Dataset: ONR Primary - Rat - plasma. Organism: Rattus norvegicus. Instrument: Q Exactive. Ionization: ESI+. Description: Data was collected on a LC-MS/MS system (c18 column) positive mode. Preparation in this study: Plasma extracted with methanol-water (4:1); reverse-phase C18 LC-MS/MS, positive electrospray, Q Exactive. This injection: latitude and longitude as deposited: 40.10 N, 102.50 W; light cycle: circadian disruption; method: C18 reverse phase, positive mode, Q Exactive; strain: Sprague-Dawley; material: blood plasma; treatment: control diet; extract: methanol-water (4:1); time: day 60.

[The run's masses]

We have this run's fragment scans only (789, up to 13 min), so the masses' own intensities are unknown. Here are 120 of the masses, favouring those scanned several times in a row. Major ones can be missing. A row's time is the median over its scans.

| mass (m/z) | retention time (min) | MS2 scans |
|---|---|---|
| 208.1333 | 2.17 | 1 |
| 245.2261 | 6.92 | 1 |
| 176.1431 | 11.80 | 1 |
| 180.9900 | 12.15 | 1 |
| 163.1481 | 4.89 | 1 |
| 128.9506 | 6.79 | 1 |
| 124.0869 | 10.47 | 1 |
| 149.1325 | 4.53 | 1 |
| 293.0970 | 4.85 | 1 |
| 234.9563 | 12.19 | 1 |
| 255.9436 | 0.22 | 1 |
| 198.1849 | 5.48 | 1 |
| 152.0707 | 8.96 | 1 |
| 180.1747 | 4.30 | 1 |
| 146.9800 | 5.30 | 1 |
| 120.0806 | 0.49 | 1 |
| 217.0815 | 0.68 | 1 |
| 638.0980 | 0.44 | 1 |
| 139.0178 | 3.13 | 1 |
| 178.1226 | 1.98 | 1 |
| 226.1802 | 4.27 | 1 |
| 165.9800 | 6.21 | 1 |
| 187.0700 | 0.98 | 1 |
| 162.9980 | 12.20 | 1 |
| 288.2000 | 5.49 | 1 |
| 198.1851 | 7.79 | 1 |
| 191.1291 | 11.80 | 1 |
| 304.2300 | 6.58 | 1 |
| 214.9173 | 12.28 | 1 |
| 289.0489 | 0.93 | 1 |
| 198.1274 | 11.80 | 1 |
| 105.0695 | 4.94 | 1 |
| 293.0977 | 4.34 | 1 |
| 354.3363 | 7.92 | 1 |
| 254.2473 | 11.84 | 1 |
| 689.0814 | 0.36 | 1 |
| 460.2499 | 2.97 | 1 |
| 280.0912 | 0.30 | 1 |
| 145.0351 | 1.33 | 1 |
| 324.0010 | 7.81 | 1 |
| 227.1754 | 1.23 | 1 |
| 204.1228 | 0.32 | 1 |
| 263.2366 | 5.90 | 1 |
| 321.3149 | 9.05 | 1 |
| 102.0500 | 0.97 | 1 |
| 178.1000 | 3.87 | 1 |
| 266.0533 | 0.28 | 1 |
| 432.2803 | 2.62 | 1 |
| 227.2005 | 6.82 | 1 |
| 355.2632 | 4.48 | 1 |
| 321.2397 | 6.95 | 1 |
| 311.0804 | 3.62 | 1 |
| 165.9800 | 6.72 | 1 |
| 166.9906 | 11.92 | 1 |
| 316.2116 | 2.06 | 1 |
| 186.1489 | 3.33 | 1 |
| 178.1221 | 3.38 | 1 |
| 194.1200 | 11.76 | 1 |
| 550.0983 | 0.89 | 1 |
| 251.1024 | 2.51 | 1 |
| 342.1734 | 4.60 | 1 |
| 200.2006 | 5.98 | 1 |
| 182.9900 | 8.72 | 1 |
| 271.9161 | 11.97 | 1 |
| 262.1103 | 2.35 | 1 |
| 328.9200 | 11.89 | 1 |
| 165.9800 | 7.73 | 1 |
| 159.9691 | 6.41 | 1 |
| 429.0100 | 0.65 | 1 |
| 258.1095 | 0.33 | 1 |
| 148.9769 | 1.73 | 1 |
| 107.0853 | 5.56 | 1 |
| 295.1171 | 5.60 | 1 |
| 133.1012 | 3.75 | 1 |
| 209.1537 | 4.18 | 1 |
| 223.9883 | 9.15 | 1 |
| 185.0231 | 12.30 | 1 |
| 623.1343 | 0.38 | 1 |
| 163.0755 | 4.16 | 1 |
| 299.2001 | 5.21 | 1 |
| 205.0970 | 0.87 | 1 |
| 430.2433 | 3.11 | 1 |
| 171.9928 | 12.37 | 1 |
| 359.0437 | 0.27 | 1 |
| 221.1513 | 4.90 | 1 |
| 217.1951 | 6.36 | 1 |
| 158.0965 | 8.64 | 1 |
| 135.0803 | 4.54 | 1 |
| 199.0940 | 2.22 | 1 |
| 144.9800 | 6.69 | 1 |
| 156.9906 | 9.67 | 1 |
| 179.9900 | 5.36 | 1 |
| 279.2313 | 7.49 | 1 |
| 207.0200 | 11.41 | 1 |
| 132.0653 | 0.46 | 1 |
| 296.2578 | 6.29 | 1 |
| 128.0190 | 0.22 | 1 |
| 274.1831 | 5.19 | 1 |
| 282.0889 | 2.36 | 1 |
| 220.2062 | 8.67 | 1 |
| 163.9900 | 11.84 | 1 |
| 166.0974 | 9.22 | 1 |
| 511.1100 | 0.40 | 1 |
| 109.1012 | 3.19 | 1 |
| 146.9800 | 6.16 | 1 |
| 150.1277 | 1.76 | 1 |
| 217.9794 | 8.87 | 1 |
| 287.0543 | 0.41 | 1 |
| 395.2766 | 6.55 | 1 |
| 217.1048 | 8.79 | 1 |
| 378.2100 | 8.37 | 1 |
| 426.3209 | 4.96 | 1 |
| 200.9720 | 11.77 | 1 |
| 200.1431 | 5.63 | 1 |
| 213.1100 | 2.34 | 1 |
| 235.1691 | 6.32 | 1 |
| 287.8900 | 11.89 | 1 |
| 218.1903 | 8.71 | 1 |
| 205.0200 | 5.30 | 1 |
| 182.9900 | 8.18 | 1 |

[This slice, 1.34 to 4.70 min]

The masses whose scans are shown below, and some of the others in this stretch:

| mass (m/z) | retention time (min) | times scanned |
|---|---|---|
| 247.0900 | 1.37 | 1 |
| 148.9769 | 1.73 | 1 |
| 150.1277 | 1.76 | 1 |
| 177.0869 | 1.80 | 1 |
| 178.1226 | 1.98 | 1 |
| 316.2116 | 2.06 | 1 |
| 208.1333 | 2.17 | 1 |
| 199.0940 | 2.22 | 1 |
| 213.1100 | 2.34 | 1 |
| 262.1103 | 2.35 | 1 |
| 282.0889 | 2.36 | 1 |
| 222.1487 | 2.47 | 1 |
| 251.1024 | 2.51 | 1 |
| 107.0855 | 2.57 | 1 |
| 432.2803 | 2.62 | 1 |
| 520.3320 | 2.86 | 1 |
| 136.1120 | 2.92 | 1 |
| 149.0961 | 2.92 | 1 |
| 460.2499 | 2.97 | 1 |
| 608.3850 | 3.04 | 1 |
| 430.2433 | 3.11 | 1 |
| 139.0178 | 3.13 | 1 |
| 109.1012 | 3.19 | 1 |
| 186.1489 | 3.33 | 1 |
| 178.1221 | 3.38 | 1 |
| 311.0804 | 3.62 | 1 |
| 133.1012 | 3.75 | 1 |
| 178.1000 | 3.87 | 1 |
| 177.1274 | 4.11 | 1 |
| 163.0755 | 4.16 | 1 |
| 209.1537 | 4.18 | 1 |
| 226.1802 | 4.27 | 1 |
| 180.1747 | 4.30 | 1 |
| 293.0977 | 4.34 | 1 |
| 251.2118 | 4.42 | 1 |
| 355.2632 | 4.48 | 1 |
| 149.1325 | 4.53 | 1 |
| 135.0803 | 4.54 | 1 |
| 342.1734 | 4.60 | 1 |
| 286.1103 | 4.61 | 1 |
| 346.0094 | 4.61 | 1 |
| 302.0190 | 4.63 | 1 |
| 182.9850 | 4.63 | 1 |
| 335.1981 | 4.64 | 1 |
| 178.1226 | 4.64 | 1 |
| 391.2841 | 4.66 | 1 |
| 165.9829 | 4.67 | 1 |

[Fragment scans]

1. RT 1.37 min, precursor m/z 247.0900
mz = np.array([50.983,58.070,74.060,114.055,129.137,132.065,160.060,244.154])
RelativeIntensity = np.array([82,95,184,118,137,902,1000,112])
Ion formula probably C9H15N2O6+. Estimated probability 0.78. Class: Carboxylic acids and derivatives.
Chance of each structure for C9H16N2O7 [M+H-H2O]+:
  O=C(O)CN(CO)CCN(CC(=O)O)CC(=O)O: 0.21
  not listed: 0.79
Peak formulas, by exact mass:
  74.060 C3H8NO+ (C6H7NO5 lost)
  114.055 C5H8NO2+ (C4H7NO4 lost)
  132.065 C5H10NO3+ (C4H5NO3 lost)
  160.060 C6H10NO4+ (C3H5NO2 lost)

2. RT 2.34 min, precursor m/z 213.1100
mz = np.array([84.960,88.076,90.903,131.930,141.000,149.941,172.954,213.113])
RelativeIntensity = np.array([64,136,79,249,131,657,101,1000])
Likely inorganic or metal-containing ion. Estimated probability 0.80.

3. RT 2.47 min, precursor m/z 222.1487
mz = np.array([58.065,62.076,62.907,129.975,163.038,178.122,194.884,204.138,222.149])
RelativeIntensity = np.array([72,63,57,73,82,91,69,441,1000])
Ion formula C13H20NO2+; adduct and structure open. Estimated probability 0.98.
Peak formulas, by exact mass:
  58.065 C3H8N+ (C10H12O2 lost)
  178.122 C11H16NO+ (C2H4O lost)
  204.138 C13H18NO+ (H2O lost)
  222.149 precursor

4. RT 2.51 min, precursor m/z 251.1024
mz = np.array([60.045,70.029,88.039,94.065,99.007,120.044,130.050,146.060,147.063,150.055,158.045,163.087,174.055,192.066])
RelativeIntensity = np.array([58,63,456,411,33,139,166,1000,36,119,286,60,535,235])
C12H14N2O4, [M+H]+, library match (level 2). SMILES Nc1ccccc1C(=O)CC(NC(C)=O)C(=O)O.
Peak formulas, by exact mass:
  60.045 C2H6NO+ (C10H9NO3 lost)
  70.029 C3H4NO+ (C9H11NO3 lost)
  88.039 C3H6NO2+ (C9H9NO2 lost)
  94.065 C6H8N+ (C6H7NO4 lost)
  99.007 C4H3O3+ (C8H12N2O lost)
  120.044 C7H6NO+ (C5H9NO3 lost)
  130.050 C5H8NO3+ (C7H7NO lost)
  146.060 C9H8NO+ (C3H7NO3 lost)
  150.055 C8H8NO2+ (C4H7NO2 lost)
  158.045 C6H8NO4+ (C6H7N lost)
  163.087 C9H11N2O+ (C3H4O3 lost)
  174.055 C10H8NO2+ (C2H7NO2 lost)
  192.066 C10H10NO3+ (C2H5NO lost)

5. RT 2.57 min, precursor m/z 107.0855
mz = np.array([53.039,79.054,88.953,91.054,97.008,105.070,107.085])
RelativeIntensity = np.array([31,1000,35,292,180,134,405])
Ion formula C8H11+; adduct and structure open. Estimated probability 1.00.
Chance of each structure for C8H12O [M+H-H2O]+:
  2,5-dimethylcyclohexa-2,4-dien-1-ol, CC1=CC=C(C)C(O)C1: 0.07
  1,5-dimethylcyclohexa-2,4-dien-1-ol, CC1=CC=CC(C)(O)C1: 0.06
  1,4-dimethylcyclohexa-2,4-dien-1-ol, CC1=CCC(C)(O)C=C1: 0.05
  not listed: 0.82
Peak formulas, by exact mass:
  79.054 C6H7+ (C2H4 lost)
  91.054 C7H7+ (CH4 lost)
  107.085 precursor

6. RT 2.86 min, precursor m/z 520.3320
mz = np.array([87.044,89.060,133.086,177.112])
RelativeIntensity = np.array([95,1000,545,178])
undecaethylene glycol, C22H46O12, [M+NH4]+, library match (level 2). SMILES OCCOCCOCCOCCOCCOCCOCCOCCOCCOCCOCCO. (Organic oxygen compounds / Organooxygen compounds).
Peak formulas, by exact mass:
  87.044 C4H7O2+
  89.060 C4H9O2+
  133.086 C6H13O3+
  177.112 C8H17O4+

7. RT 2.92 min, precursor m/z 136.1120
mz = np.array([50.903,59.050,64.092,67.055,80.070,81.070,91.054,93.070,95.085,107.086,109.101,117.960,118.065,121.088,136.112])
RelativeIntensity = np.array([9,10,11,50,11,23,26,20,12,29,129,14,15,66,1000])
Ion formula C9H14N+; adduct and structure open. Estimated probability 1.00.
Peak formulas, by exact mass:
  67.055 C5H7+ (C4H7N lost)
  81.070 C6H9+ (C3H5N lost)
  91.054 C7H7+ (C2H7N lost)
  93.070 C7H9+ (C2H5N lost)
  95.085 C7H11+ (C2H3N lost)
  107.086 C8H11+ (CH3N lost)
  109.101 C8H13+ (HCN lost)
  121.088 C8H11N+•
  136.112 precursor

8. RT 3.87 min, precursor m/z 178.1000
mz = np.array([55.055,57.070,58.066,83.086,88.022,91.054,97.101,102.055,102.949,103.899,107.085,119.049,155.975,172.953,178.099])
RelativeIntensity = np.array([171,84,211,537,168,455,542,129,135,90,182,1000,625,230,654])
Fragments with one fitting formula: 107.085 C8H11+, 97.101 C7H13+, 83.086 C6H11+, 55.055 C4H7+. No confident formula. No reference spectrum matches.

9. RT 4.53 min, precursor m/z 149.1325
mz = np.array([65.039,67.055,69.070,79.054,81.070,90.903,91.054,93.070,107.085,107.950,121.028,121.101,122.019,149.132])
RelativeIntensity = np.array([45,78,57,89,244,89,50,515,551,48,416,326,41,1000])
Ion formula C11H17+; adduct and structure open. Estimated probability 1.00.
Peak formulas, by exact mass:
  65.039 C5H5+ (C6H12 lost)
  67.055 C5H7+ (C6H10 lost)
  69.070 C5H9+ (C6H8 lost)
  79.054 C6H7+ (C5H10 lost)
  81.070 C6H9+ (C5H8 lost)
  91.054 C7H7+ (C4H10 lost)
  93.070 C7H9+ (C4H8 lost)
  107.085 C8H11+ (C3H6 lost)
  121.101 C9H13+ (C2H4 lost)
  149.132 precursor

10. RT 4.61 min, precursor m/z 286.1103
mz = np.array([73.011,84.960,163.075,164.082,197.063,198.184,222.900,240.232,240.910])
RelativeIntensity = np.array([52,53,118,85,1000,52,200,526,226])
Ion formula probably C13H20NO4S+. A better scan would help confirm this. Estimated probability 0.82.
Peak formulas, by exact mass:
  73.011 C3H5S+
  163.075 C10H11O2+ (C3H9NO2S lost)
  197.063 C10H13O2S+ (C3H7NO2 lost)

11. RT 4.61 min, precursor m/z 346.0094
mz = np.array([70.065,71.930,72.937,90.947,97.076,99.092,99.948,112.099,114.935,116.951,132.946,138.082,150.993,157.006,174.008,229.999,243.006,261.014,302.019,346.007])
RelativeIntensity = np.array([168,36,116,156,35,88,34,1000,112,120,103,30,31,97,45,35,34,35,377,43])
Likely iron adduct ion: FeC10H14N2O8+. Estimated probability 0.67.

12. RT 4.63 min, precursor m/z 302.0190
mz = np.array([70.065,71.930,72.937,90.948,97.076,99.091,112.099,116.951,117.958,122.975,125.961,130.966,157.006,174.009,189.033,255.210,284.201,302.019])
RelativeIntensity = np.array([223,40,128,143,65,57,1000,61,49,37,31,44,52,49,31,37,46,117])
Fragments with one fitting formula: 99.091 C5H11N2+, 97.076 C5H9N2+, 70.065 C4H8N+. Often a marker: 70.065 (proline immonium); isomers are possible. No confident formula. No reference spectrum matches.

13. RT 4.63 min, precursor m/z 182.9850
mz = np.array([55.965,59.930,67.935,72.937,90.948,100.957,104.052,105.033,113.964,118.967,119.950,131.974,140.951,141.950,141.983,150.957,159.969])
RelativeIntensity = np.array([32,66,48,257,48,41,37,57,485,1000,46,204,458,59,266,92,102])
Likely inorganic or metal-containing ion. Estimated probability 0.80.

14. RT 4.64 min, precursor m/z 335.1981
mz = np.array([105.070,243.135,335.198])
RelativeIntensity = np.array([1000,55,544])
Likely formula C19H22N6 ([M+H]+, ion C19H23N6+). A better scan would help confirm this. Estimated probability 0.91.
Chance of each structure for C19H22N6 [M+H]+:
  2-N,4-N-bis(2-phenylethyl)-1,3,5-triazine-2,4,6-triamine, Nc1nc(NCCc2ccccc2)nc(NCCc2ccccc2)n1: 0.05
  Cc1ccccc1CNc1nc(N)nc(NCc2ccccc2C)n1 (in silico): 0.04
  Cc1ccc(CNc2nc(N)nc(NCc3ccc(C)cc3)n2)cc1 (in silico): 0.03
  not listed: 0.88
Peak formulas, by exact mass:
  105.070 C8H9+
  243.135 C12H15N6+ (C7H8 lost)
  335.198 precursor

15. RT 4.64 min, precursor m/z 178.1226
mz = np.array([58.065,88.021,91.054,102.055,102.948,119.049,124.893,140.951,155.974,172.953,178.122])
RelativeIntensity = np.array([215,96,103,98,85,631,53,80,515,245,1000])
Ion formula C11H16NO+; adduct and structure open.

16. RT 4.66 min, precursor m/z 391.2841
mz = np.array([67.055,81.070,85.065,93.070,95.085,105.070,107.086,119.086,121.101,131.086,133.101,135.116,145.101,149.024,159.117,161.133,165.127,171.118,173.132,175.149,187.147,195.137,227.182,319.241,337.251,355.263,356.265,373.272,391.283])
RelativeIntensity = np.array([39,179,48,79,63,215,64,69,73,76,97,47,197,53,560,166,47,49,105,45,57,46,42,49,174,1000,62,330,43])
Likely formula C24H38O4 ([M+H]+, ion C24H39O4+). Estimated probability 0.79. Class: Steroids and steroid derivatives.
Chance of each structure for C24H38O4 [M+H]+:
  CC(CCC(=O)O)C1CCC2C3CC(=O)C4CC(O)CCC4(C)C3CCC12C: 0.09
  3beta,7beta-Dihydroxychol-5-en-24-oic Acid, CC(CCC(=O)O)C1CCC2C3C(O)C=C4CC(O)CCC4(C)C3CCC12C: 0.05
  not listed: 0.86
Peak formulas, by exact mass:
  81.070 C6H9+
  85.065 C5H9O+
  93.070 C7H9+
  95.085 C7H11+
  105.070 C8H9+
  107.086 C8H11+
  119.086 C9H11+
  121.101 C9H13+
  131.086 C10H11+
  133.101 C10H13+
  135.116 C10H15+
  145.101 C11H13+
  149.024 C8H5O3+
  159.117 C12H15+
  161.133 C12H17+
  165.127 C11H17O+
  173.132 C13H17+
  175.149 C13H19+
  355.263 C24H35O2+ (2 H2O lost)
  391.283 precursor

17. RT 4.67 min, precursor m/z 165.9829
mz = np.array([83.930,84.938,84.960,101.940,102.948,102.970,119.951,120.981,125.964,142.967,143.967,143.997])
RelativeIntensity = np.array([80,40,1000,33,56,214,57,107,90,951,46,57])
Likely inorganic or metal-containing ion. Estimated probability 0.80.

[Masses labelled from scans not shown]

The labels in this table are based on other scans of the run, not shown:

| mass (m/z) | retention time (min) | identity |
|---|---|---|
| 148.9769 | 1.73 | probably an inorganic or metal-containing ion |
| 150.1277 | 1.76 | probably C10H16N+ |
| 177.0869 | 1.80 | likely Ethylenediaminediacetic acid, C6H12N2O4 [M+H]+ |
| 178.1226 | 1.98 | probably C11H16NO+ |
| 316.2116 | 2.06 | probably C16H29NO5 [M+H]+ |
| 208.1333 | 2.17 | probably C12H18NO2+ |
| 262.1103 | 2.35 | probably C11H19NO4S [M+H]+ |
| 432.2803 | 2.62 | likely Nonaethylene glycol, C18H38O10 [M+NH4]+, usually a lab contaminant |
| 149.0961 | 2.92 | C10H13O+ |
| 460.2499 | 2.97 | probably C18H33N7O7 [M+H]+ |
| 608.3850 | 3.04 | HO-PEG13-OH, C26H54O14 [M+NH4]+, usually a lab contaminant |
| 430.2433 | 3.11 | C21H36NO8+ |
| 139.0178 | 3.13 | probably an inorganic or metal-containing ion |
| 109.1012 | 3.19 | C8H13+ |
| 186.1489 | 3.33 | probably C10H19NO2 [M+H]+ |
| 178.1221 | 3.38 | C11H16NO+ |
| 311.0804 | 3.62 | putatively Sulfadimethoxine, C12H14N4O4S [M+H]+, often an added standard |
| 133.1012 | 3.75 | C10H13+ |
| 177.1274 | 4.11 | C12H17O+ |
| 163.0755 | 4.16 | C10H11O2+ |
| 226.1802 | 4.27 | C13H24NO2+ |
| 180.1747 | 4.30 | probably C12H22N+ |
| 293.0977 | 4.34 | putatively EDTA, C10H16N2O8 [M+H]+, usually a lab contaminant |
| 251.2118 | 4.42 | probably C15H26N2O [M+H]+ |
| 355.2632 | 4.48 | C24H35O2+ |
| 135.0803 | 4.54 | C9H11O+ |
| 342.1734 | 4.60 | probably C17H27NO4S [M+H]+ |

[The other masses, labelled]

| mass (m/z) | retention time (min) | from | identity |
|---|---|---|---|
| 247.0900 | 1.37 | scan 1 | tentatively C9H15N2O6+ |
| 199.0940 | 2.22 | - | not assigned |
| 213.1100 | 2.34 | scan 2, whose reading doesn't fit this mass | not assigned |
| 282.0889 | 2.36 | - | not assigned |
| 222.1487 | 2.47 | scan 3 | C13H20NO2+ |
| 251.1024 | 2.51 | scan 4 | putatively CC(=O)NC(CC(=O)c1ccccc1N)C(=O)O, C12H14N2O4 [M+H]+ |
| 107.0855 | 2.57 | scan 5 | C8H11+ |
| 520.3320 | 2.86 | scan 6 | putatively undecaethylene glycol, C22H46O12 [M+NH4]+, usually a lab contaminant |
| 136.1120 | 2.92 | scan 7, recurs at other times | C9H14N+ (perhaps background, or a peak's tail) |
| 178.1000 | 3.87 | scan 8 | not assigned |
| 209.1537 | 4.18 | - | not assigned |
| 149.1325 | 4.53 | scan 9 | C11H17+ |
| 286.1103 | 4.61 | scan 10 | tentatively C13H20NO4S+ |
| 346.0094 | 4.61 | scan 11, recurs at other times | probably an iron adduct ion (perhaps background, or a peak's tail) |
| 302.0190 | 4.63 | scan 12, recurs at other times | not assigned (perhaps background, or a peak's tail) |
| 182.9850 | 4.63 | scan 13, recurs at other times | probably an inorganic or metal-containing ion (perhaps background, or a peak's tail) |
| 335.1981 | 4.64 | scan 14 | probably C19H22N6 [M+H]+ |
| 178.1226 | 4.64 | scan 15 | probably C11H16NO+ |
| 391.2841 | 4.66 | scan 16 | probably C24H38O4 [M+H]+ |
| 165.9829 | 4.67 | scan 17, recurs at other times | probably an inorganic or metal-containing ion (perhaps background, or a peak's tail) |